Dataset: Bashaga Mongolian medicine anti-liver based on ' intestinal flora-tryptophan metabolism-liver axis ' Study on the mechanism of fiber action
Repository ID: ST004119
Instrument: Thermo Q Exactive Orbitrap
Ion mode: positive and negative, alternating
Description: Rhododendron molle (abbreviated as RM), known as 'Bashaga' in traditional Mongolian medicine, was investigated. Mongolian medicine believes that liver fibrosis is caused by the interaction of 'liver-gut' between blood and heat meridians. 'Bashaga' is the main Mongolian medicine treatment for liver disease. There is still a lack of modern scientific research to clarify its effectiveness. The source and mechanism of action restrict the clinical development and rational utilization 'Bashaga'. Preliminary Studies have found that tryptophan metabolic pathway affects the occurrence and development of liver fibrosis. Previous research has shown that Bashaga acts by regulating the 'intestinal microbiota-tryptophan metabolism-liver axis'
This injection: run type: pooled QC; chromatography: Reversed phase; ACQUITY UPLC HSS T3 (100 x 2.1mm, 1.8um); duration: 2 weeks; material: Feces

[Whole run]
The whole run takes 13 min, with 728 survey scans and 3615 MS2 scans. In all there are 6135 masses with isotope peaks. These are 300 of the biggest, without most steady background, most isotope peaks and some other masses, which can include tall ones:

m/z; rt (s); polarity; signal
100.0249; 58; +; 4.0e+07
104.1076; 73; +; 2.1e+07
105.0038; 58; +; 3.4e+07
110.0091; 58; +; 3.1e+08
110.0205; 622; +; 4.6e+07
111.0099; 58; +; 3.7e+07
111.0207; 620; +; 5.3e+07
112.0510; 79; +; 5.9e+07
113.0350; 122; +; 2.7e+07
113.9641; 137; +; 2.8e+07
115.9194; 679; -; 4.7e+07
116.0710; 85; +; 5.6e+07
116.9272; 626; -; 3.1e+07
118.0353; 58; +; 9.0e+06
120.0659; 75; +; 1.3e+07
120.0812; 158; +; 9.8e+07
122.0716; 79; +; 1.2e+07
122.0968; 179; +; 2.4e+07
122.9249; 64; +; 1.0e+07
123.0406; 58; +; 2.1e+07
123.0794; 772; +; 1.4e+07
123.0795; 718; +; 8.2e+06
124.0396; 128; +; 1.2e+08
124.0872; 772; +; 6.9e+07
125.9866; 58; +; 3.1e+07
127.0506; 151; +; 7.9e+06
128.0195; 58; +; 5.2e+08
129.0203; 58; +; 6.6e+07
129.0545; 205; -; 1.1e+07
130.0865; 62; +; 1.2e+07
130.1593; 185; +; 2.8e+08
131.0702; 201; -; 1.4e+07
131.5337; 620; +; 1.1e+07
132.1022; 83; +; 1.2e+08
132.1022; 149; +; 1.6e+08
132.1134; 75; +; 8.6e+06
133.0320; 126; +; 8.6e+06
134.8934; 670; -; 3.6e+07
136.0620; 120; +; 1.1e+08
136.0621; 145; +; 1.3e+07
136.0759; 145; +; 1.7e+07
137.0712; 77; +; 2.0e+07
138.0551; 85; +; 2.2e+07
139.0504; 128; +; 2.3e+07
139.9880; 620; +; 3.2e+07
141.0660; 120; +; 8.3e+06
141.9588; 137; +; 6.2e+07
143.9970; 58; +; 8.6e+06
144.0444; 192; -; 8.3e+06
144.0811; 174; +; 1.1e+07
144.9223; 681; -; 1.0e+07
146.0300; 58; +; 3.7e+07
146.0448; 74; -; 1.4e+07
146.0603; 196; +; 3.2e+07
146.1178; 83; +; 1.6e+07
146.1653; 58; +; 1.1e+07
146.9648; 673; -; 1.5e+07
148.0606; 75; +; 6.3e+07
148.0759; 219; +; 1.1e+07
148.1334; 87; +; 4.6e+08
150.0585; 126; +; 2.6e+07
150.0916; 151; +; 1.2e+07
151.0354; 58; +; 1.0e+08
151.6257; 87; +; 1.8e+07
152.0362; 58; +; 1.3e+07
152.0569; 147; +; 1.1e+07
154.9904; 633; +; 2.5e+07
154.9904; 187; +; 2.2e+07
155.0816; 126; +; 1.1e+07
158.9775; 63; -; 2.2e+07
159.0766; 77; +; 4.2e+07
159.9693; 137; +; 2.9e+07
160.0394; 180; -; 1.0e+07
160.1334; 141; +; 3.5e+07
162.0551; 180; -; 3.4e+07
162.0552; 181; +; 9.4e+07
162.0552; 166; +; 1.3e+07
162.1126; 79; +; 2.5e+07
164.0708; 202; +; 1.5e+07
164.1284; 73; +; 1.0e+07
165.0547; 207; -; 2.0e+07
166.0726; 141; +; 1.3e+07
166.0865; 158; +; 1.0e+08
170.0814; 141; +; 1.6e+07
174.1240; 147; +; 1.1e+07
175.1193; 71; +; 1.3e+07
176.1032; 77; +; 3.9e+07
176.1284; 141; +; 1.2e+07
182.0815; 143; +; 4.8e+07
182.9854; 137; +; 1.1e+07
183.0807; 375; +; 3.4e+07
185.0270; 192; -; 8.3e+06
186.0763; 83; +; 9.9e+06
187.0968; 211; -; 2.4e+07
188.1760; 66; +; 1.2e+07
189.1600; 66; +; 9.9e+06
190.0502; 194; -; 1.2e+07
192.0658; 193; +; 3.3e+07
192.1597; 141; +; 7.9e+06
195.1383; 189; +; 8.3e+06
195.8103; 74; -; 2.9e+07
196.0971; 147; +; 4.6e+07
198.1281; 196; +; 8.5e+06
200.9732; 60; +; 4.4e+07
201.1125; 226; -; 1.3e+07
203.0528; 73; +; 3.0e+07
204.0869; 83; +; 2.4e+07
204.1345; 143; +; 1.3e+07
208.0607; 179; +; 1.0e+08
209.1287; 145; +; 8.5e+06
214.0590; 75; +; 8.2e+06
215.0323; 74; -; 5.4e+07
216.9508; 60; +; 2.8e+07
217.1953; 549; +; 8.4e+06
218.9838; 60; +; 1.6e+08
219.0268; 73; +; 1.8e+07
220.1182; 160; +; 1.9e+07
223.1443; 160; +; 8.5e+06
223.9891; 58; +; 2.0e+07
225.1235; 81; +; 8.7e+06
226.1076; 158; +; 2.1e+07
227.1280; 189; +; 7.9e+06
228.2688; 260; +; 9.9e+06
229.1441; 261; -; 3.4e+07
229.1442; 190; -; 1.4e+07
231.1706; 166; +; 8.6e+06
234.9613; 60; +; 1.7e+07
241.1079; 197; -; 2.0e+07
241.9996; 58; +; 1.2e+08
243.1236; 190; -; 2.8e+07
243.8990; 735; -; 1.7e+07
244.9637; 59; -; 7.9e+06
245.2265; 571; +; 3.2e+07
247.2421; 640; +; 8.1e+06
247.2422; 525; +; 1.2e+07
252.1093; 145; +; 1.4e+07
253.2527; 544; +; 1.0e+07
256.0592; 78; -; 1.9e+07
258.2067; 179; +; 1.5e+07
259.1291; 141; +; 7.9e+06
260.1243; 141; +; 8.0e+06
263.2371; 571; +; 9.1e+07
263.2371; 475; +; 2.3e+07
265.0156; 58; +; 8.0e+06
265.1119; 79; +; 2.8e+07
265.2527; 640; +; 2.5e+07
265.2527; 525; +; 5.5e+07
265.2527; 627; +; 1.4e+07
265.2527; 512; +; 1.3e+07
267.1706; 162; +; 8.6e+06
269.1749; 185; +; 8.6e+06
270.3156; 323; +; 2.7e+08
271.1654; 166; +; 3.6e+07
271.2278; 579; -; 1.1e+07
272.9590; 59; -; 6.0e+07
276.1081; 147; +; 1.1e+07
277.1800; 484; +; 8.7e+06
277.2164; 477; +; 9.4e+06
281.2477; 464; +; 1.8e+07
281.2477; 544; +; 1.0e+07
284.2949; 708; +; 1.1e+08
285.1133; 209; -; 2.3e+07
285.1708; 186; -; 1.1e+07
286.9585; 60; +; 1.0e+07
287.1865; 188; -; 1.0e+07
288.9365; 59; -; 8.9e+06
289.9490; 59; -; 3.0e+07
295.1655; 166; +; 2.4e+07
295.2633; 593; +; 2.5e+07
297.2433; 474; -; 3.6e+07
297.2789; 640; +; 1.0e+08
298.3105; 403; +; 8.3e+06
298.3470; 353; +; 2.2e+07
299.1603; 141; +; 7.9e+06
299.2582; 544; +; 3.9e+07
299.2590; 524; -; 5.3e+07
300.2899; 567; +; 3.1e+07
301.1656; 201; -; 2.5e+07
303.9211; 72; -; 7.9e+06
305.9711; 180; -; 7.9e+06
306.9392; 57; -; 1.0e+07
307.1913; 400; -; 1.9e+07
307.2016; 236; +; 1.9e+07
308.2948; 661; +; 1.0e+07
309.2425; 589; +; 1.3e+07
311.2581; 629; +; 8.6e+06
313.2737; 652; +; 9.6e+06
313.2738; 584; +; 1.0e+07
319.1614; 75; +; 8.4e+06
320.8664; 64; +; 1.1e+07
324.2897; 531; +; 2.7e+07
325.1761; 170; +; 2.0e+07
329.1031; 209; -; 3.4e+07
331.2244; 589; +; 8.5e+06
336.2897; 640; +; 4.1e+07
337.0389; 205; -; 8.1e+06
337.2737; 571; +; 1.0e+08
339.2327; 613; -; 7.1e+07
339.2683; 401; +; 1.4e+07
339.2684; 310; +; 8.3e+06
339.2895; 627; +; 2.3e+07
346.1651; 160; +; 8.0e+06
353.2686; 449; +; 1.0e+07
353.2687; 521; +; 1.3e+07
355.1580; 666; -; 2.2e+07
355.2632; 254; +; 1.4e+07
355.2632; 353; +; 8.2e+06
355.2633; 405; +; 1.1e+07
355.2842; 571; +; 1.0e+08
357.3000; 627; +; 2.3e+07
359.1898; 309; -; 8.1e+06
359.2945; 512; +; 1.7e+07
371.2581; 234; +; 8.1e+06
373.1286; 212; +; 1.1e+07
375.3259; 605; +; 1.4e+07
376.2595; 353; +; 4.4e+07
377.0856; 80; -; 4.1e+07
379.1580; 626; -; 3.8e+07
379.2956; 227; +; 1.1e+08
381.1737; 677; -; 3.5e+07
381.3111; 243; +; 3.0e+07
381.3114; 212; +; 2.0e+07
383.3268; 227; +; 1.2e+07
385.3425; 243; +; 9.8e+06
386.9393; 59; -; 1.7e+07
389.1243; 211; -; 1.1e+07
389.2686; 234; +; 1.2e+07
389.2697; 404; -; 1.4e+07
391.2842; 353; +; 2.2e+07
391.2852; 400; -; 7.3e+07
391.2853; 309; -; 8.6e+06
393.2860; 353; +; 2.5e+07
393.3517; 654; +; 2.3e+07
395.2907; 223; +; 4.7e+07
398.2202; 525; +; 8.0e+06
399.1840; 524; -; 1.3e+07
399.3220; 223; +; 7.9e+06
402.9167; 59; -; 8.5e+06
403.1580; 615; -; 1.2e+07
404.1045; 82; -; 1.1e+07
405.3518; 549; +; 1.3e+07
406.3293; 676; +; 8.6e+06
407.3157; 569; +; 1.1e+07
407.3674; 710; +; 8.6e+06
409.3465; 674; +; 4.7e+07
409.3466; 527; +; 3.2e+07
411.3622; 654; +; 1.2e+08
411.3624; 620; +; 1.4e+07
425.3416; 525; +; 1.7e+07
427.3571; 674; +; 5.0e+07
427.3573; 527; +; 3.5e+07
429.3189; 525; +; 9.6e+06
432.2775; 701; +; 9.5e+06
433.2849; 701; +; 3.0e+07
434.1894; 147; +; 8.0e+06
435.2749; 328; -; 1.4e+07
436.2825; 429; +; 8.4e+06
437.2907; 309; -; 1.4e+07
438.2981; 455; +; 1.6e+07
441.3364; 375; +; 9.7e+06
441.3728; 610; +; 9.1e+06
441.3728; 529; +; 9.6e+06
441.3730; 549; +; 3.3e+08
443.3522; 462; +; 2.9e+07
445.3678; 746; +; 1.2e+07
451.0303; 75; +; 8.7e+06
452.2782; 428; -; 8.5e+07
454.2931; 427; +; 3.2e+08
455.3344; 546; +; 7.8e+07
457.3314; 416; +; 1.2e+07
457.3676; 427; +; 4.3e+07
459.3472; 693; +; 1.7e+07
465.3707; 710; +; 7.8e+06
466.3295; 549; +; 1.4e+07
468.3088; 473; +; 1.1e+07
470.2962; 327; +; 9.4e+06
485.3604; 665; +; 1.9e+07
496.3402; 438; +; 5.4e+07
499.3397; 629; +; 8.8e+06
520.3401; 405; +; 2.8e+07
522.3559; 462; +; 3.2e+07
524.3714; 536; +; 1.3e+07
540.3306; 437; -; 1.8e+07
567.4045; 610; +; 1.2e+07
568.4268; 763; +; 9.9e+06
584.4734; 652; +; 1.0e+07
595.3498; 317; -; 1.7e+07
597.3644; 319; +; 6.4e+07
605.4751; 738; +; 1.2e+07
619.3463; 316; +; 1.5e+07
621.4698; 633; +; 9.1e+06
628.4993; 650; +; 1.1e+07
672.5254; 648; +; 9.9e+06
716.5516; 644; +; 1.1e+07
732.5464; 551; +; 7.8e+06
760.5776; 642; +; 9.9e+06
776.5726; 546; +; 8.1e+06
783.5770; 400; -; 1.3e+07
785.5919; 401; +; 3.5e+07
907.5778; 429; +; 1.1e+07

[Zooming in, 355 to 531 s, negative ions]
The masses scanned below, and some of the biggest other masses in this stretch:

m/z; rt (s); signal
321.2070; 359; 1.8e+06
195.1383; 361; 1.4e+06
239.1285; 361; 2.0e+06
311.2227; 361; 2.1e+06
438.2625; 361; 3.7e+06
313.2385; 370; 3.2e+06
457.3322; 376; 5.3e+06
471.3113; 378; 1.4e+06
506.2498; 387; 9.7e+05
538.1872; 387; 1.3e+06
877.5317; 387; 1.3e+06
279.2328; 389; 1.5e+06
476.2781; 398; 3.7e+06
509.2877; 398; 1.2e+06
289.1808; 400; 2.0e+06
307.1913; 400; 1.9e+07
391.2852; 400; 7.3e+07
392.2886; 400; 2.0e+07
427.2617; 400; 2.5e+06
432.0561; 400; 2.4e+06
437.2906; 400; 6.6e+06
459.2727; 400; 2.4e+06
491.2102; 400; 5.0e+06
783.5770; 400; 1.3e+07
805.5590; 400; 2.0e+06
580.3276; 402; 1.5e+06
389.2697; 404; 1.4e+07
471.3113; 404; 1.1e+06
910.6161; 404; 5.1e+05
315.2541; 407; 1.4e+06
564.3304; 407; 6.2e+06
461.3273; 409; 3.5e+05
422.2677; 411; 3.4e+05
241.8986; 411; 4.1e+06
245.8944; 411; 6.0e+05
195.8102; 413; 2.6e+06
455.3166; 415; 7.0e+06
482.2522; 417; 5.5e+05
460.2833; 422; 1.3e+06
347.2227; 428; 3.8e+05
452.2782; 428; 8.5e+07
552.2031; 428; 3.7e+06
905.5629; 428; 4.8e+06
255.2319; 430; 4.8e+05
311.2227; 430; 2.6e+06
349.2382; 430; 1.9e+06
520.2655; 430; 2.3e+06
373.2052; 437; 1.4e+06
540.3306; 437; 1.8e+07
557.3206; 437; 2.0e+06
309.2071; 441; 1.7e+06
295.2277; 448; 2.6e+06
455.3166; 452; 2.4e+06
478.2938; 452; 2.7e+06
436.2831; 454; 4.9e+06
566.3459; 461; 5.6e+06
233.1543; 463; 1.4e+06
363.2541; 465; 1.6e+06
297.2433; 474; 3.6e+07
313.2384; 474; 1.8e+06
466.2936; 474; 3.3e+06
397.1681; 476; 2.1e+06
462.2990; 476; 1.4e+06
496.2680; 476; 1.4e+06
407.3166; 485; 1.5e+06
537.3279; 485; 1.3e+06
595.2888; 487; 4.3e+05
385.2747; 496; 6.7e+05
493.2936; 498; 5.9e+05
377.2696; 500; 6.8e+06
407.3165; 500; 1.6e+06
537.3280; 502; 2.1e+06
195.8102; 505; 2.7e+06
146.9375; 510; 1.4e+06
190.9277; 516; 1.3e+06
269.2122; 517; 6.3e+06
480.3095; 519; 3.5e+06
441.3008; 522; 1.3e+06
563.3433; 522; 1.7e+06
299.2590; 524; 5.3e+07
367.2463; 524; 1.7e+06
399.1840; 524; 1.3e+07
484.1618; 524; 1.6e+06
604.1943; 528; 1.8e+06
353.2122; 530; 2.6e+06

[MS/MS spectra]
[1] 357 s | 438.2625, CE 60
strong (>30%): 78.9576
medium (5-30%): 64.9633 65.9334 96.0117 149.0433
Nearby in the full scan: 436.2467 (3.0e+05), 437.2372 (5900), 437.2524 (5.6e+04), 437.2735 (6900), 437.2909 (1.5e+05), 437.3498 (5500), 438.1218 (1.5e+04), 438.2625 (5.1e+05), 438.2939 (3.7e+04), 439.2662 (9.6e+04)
Composition C20H41NO7P-; not identified further.

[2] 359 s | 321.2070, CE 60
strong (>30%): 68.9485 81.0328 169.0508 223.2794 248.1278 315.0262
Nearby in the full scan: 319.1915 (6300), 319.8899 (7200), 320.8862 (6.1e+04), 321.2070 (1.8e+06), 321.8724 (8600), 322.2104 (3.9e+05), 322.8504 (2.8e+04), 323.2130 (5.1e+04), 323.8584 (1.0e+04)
Best ion formula, uncertain: C19H29O4-. Much of the strong signal is not assigned to this ion.

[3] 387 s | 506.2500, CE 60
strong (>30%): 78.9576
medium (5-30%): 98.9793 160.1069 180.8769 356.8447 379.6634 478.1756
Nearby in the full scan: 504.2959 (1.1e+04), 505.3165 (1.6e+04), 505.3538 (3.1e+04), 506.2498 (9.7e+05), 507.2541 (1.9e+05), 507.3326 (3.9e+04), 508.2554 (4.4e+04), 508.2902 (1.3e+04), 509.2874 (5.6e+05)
Best ion formula, uncertain: C21H42NNaO9P-. This ion alone may not settle the call.

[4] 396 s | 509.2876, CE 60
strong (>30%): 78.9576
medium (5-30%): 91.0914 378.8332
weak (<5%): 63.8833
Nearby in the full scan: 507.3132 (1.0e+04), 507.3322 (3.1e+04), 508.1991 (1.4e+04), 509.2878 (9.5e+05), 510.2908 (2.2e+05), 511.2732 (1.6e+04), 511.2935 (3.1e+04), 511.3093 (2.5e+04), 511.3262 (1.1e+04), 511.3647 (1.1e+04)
Best ion formula, uncertain: C24H46O9P-. This ion alone may not settle the call.

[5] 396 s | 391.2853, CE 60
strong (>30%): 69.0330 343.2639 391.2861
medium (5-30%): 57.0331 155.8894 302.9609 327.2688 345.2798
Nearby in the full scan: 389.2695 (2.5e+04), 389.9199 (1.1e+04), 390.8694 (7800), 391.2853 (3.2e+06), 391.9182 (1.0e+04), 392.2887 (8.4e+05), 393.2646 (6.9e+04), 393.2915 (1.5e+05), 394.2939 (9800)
Best ion formula, uncertain: C24H39O4-. This scan alone may not settle the call.

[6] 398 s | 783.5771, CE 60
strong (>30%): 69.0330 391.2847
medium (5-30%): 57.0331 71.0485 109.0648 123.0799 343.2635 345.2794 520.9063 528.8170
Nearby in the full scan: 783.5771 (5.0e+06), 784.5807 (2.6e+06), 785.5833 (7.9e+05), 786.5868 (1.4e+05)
Appears at about the same time as scan 5, and the two masses fit one molecule, C24H40O4, as [M-H]- there and [2M-H]- here. The ion is then C48H79O8-.

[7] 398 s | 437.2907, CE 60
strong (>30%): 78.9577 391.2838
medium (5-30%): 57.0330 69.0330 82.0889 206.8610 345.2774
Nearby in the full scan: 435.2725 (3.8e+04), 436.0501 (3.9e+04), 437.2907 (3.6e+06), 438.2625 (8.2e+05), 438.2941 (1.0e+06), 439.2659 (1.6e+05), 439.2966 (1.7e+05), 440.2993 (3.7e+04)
Comes out with scan 5, and together they fit one molecule, C24H40O4, as [M-H]- there and [M+HCOO]- here. The ion is then C25H41O6-.

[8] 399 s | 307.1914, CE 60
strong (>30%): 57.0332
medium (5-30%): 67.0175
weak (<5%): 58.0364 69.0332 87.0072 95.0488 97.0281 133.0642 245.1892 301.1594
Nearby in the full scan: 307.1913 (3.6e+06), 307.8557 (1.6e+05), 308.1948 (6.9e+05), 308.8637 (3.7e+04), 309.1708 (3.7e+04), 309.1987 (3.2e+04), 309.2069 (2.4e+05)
Best ion formula, uncertain: C18H27O4-. This ion alone may not settle the call.

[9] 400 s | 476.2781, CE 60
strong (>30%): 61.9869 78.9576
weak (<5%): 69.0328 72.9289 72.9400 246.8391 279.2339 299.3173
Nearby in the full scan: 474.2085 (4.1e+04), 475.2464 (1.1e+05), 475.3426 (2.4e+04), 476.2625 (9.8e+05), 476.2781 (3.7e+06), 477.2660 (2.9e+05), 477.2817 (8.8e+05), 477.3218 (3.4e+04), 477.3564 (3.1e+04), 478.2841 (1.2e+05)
Best ion formula, uncertain: C23H43NO7P-.

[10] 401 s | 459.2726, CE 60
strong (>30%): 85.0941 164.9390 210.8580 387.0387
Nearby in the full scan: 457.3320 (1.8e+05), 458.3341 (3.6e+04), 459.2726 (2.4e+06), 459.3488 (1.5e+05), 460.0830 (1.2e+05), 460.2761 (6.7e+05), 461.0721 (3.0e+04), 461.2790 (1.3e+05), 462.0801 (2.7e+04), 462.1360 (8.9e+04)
Comes out with scan 5, and the two masses fit one molecule, C24H40O4, as [M-H]- there and [M-H+HCOONa]- here. That would make the ion C25H40NaO6-.

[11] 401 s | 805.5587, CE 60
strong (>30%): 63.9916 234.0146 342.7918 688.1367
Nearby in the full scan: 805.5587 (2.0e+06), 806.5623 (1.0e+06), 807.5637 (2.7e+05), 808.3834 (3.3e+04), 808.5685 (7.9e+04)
Best ion formula, uncertain: C48H78NaO8-. This ion alone may not settle the call. Much of the strong signal is not assigned to this ion.

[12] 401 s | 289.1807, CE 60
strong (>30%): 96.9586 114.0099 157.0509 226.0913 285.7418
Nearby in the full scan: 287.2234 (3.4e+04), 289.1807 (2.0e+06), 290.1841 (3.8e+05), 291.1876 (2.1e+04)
Best ion formula, uncertain: C18H25O3-. This scan alone may not settle the call. Much of the strong signal is not assigned to this ion.

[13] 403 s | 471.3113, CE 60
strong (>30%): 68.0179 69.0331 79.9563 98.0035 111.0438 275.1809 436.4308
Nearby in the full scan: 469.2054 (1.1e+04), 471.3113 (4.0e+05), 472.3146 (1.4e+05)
Best ion formula, uncertain: C29H43O5-. This scan alone may not settle the call. Much of the strong signal is not assigned to this ion.

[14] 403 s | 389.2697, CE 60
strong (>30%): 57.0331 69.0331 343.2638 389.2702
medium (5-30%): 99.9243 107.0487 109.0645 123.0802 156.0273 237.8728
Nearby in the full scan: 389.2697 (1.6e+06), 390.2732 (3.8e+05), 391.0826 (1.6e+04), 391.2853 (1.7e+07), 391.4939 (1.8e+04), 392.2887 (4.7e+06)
Composition C24H37O4-; not identified further.

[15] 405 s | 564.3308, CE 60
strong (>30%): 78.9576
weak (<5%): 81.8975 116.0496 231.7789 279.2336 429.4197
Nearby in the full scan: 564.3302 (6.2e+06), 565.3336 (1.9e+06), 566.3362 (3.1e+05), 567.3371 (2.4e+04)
Best ion formula, uncertain: C27H51NO9P-. This scan alone may not settle the call.

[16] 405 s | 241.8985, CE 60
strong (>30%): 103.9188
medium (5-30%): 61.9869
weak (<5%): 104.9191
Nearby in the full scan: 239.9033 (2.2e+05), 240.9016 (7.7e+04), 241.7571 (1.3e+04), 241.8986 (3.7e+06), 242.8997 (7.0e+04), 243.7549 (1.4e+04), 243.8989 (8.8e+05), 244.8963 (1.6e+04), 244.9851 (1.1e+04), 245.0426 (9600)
Reads as inorganic or metal-containing ion. This scan alone may not settle the call.

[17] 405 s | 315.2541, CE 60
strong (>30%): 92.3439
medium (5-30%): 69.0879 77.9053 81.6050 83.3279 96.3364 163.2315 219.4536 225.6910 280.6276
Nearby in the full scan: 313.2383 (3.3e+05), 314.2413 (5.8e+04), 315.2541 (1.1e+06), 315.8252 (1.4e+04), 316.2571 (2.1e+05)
Composition C18H35O4-; not identified further. Much of the strong signal is not assigned to this ion.

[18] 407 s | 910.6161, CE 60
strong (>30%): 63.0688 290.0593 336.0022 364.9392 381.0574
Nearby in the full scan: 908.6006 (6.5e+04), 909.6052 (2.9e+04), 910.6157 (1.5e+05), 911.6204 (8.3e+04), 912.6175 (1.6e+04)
Best ion formula, uncertain: C50H89NO11P-. This scan alone may not settle the call.

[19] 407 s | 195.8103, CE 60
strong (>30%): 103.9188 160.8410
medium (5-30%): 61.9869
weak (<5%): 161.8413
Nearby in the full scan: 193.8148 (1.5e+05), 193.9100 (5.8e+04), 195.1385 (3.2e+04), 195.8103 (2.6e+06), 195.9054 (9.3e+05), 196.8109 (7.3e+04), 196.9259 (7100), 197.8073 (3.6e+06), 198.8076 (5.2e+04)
Reads as inorganic or metal-containing ion. This scan alone may not settle the call.

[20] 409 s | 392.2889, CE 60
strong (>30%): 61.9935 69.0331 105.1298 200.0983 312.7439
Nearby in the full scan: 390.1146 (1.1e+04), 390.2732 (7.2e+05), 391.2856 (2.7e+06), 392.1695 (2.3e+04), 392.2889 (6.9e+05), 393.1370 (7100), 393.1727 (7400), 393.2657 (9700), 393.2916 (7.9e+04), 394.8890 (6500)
Best ion formula, uncertain: C24H39O4-. The selected precursor is its M+1 isotope peak.

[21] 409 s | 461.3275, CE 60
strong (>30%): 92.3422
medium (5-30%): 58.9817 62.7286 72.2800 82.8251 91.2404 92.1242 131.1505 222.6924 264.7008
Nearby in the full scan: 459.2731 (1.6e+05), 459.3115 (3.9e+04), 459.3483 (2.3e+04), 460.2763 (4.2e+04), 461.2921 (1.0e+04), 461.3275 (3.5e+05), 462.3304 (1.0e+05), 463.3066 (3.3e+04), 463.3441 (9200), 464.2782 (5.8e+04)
Best ion formula, uncertain: C28H45O5-. Much of the strong signal is not assigned to this ion.

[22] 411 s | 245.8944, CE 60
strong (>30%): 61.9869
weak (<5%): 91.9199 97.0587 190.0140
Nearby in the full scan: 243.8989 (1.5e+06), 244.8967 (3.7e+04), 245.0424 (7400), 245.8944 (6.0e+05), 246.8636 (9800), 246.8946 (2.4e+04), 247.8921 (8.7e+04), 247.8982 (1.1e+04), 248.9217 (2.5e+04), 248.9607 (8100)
Reads as inorganic or metal-containing ion.

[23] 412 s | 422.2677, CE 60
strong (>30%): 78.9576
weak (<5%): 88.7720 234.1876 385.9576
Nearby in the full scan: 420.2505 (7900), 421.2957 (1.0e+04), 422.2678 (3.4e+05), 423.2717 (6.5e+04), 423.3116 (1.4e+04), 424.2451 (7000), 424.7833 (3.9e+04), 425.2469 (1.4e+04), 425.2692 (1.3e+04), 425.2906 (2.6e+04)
Best ion formula, uncertain: C20H41NO6P-. Much of the strong signal is not assigned to this ion.

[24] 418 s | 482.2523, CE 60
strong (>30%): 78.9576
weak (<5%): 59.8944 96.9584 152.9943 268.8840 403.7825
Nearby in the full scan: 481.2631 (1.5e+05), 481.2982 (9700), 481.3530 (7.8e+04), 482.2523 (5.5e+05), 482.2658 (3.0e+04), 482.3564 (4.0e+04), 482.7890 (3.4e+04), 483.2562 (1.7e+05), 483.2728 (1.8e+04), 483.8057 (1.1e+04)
Best ion formula, uncertain: C21H41NO9P-. This scan alone may not settle the call.

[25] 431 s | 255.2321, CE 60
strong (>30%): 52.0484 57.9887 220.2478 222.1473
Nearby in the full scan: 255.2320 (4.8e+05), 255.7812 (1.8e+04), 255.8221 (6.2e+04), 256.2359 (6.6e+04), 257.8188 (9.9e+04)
Best ion formula, uncertain: C16H31O2-. May be an in-source fragment. Much of the strong signal is not assigned to this ion.

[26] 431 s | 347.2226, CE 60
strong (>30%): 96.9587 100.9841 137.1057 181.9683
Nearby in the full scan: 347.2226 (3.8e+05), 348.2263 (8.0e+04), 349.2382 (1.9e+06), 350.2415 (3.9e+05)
Best ion formula, uncertain: C21H31O4-. Much of the strong signal is not assigned to this ion.

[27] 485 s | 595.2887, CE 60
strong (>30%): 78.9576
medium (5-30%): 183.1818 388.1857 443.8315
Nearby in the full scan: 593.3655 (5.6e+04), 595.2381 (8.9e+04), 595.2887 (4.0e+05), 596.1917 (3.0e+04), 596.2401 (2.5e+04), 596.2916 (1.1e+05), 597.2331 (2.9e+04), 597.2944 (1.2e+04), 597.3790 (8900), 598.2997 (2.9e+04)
Best ion formula, uncertain: C27H48O12P-.

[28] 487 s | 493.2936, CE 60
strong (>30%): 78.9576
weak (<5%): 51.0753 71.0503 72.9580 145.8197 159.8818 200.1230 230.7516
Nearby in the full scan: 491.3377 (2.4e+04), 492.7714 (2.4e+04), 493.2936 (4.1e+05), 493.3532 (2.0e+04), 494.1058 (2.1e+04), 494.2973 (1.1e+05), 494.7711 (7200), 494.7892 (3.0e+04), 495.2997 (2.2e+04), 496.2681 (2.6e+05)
Best ion formula, uncertain: C24H46O8P-.

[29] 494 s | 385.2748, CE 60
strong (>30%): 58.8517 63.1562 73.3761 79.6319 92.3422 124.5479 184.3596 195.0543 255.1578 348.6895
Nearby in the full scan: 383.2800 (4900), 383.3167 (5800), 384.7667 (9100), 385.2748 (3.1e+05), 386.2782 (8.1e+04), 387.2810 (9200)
Best ion formula, uncertain: C25H37O3-. Much of the strong signal is not assigned to this ion.

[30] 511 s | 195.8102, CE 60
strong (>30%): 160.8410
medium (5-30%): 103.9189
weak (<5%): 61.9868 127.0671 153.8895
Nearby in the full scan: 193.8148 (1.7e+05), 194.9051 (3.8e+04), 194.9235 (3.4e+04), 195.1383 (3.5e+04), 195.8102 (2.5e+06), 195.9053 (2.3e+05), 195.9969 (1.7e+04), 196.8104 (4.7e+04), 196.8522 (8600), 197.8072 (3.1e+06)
Reads as inorganic or metal-containing ion. This scan alone may not settle the call.

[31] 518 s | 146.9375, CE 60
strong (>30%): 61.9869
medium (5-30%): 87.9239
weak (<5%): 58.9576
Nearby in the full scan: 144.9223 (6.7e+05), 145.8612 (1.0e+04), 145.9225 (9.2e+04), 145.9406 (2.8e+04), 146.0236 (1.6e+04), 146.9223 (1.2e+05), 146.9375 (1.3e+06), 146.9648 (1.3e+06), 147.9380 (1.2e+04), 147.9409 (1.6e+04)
Reads as inorganic or metal-containing ion. The spectrum may be mixed.

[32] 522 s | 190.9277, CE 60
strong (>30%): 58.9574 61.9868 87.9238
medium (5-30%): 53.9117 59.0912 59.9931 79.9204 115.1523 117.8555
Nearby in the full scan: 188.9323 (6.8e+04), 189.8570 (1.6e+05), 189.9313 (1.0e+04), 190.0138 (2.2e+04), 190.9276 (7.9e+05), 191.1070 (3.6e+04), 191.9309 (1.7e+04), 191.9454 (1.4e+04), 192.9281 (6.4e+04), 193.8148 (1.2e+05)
Reads as inorganic or metal-containing ion. This scan alone may not settle the call.

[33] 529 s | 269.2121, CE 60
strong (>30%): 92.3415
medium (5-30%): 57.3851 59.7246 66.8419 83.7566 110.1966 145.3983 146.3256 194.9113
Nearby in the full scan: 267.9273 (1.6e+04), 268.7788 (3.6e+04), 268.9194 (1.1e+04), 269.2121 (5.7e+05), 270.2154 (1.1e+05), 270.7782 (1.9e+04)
Best ion formula, uncertain: C16H29O3-. This scan alone may not settle the call. Much of the strong signal is not assigned to this ion.

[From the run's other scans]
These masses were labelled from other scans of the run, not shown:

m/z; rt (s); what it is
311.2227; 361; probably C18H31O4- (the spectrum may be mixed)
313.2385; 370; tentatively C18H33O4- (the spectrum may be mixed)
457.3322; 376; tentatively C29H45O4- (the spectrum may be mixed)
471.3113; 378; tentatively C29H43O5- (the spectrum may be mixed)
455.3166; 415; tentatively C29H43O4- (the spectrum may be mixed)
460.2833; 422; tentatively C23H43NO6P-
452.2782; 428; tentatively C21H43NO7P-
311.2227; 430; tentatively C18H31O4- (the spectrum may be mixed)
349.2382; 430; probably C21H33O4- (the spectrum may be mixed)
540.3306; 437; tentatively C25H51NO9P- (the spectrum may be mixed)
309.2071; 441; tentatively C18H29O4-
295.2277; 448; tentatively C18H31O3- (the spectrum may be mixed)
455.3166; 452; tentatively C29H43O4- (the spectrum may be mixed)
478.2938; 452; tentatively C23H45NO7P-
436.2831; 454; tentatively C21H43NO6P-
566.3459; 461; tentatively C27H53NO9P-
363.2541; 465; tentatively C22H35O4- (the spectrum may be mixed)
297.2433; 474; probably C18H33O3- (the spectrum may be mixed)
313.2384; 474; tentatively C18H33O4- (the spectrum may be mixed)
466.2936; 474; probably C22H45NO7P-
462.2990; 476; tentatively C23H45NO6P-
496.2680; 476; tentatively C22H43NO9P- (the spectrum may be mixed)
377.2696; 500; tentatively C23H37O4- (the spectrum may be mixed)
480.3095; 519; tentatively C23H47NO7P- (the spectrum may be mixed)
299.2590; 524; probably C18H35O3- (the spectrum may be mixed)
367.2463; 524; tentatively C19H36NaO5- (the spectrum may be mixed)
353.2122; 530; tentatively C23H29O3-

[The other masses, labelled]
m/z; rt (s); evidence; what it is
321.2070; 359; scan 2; tentatively C19H29O4- (the spectrum may be mixed)
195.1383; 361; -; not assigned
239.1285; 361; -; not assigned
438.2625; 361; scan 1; probably C20H41NO7P-
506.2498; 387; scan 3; tentatively C21H42NNaO9P-
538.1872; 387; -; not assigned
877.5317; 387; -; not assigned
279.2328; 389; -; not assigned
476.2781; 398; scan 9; tentatively C23H43NO7P-
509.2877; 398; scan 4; tentatively C24H46O9P-
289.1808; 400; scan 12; tentatively C18H25O3- (the spectrum may be mixed)
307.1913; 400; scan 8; tentatively C18H27O4-
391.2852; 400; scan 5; tentatively C24H39O4-, which with 437.2906, 427.2617, 459.2727 and 783.5770 fits [M-H]- of C24H40O4
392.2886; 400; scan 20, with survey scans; probably an isotope peak of 391.2852
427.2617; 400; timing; probably [M+Cl]- of the molecule that gives 391.2852 (tentatively C24H40O4)
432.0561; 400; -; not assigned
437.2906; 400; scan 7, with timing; probably [M+HCOO]- of the molecule that gives 391.2852 (tentatively C24H40O4)
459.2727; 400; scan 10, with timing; probably [M-H+HCOONa]- of the molecule that gives 391.2852 (tentatively C24H40O4)
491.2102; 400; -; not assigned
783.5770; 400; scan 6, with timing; probably [2M-H]- of the molecule that gives 391.2852 (tentatively C24H40O4)
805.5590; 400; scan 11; tentatively C48H78NaO8- (the spectrum may be mixed)
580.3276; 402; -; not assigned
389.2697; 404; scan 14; probably C24H37O4-
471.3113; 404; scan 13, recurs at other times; tentatively C29H43O5- (the spectrum may be mixed) (perhaps background, or a peak's tail)
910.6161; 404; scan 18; tentatively C50H89NO11P-
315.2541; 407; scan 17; probably C18H35O4- (the spectrum may be mixed)
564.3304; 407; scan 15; tentatively C27H51NO9P-
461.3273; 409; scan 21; tentatively C28H45O5- (the spectrum may be mixed)
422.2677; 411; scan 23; tentatively C20H41NO6P- (the spectrum may be mixed)
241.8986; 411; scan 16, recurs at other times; probably an inorganic or metal-containing ion (perhaps background, or a peak's tail)
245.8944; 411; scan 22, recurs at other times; probably an inorganic or metal-containing ion (perhaps background, or a peak's tail)
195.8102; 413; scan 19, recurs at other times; probably an inorganic or metal-containing ion (perhaps background, or a peak's tail)
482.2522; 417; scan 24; tentatively C21H41NO9P-
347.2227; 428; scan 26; tentatively C21H31O4- (the spectrum may be mixed)
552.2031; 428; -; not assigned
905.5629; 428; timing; probably [2M-H]- of the molecule that gives 452.2782 (tentatively C21H44NO7P)
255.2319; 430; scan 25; tentatively C16H31O2- (the spectrum may be mixed)
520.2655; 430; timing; probably [M-H+HCOONa]- of the molecule that gives 452.2782 (tentatively C21H44NO7P)
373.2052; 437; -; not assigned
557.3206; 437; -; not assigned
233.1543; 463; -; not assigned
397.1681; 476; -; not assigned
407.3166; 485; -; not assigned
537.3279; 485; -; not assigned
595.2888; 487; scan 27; tentatively C27H48O12P-
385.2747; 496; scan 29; tentatively C25H37O3- (the spectrum may be mixed)
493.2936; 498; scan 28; tentatively C24H46O8P-
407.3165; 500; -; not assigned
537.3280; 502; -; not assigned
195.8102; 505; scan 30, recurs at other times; probably an inorganic or metal-containing ion (perhaps background, or a peak's tail)
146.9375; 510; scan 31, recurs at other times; probably an inorganic or metal-containing ion (perhaps background, or a peak's tail)
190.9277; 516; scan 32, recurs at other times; probably an inorganic or metal-containing ion (perhaps background, or a peak's tail)
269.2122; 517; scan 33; tentatively C16H29O3- (the spectrum may be mixed)
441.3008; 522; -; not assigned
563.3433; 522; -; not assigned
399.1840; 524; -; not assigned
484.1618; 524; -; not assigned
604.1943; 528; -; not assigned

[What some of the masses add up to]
- At 400 s, 5 masses probably come from one molecule, C24H40O4: 391.2852 [M-H]-, 437.2906 [M+HCOO]-, 427.2617 [M+Cl]-, 459.2727 [M-H+HCOONa]- and 783.5770 [2M-H]-.
- At 428 s, 3 masses probably come from one molecule, C21H44NO7P: 452.2782 [M-H]-, 520.2655 [M-H+HCOONa]- and 905.5629 [2M-H]-.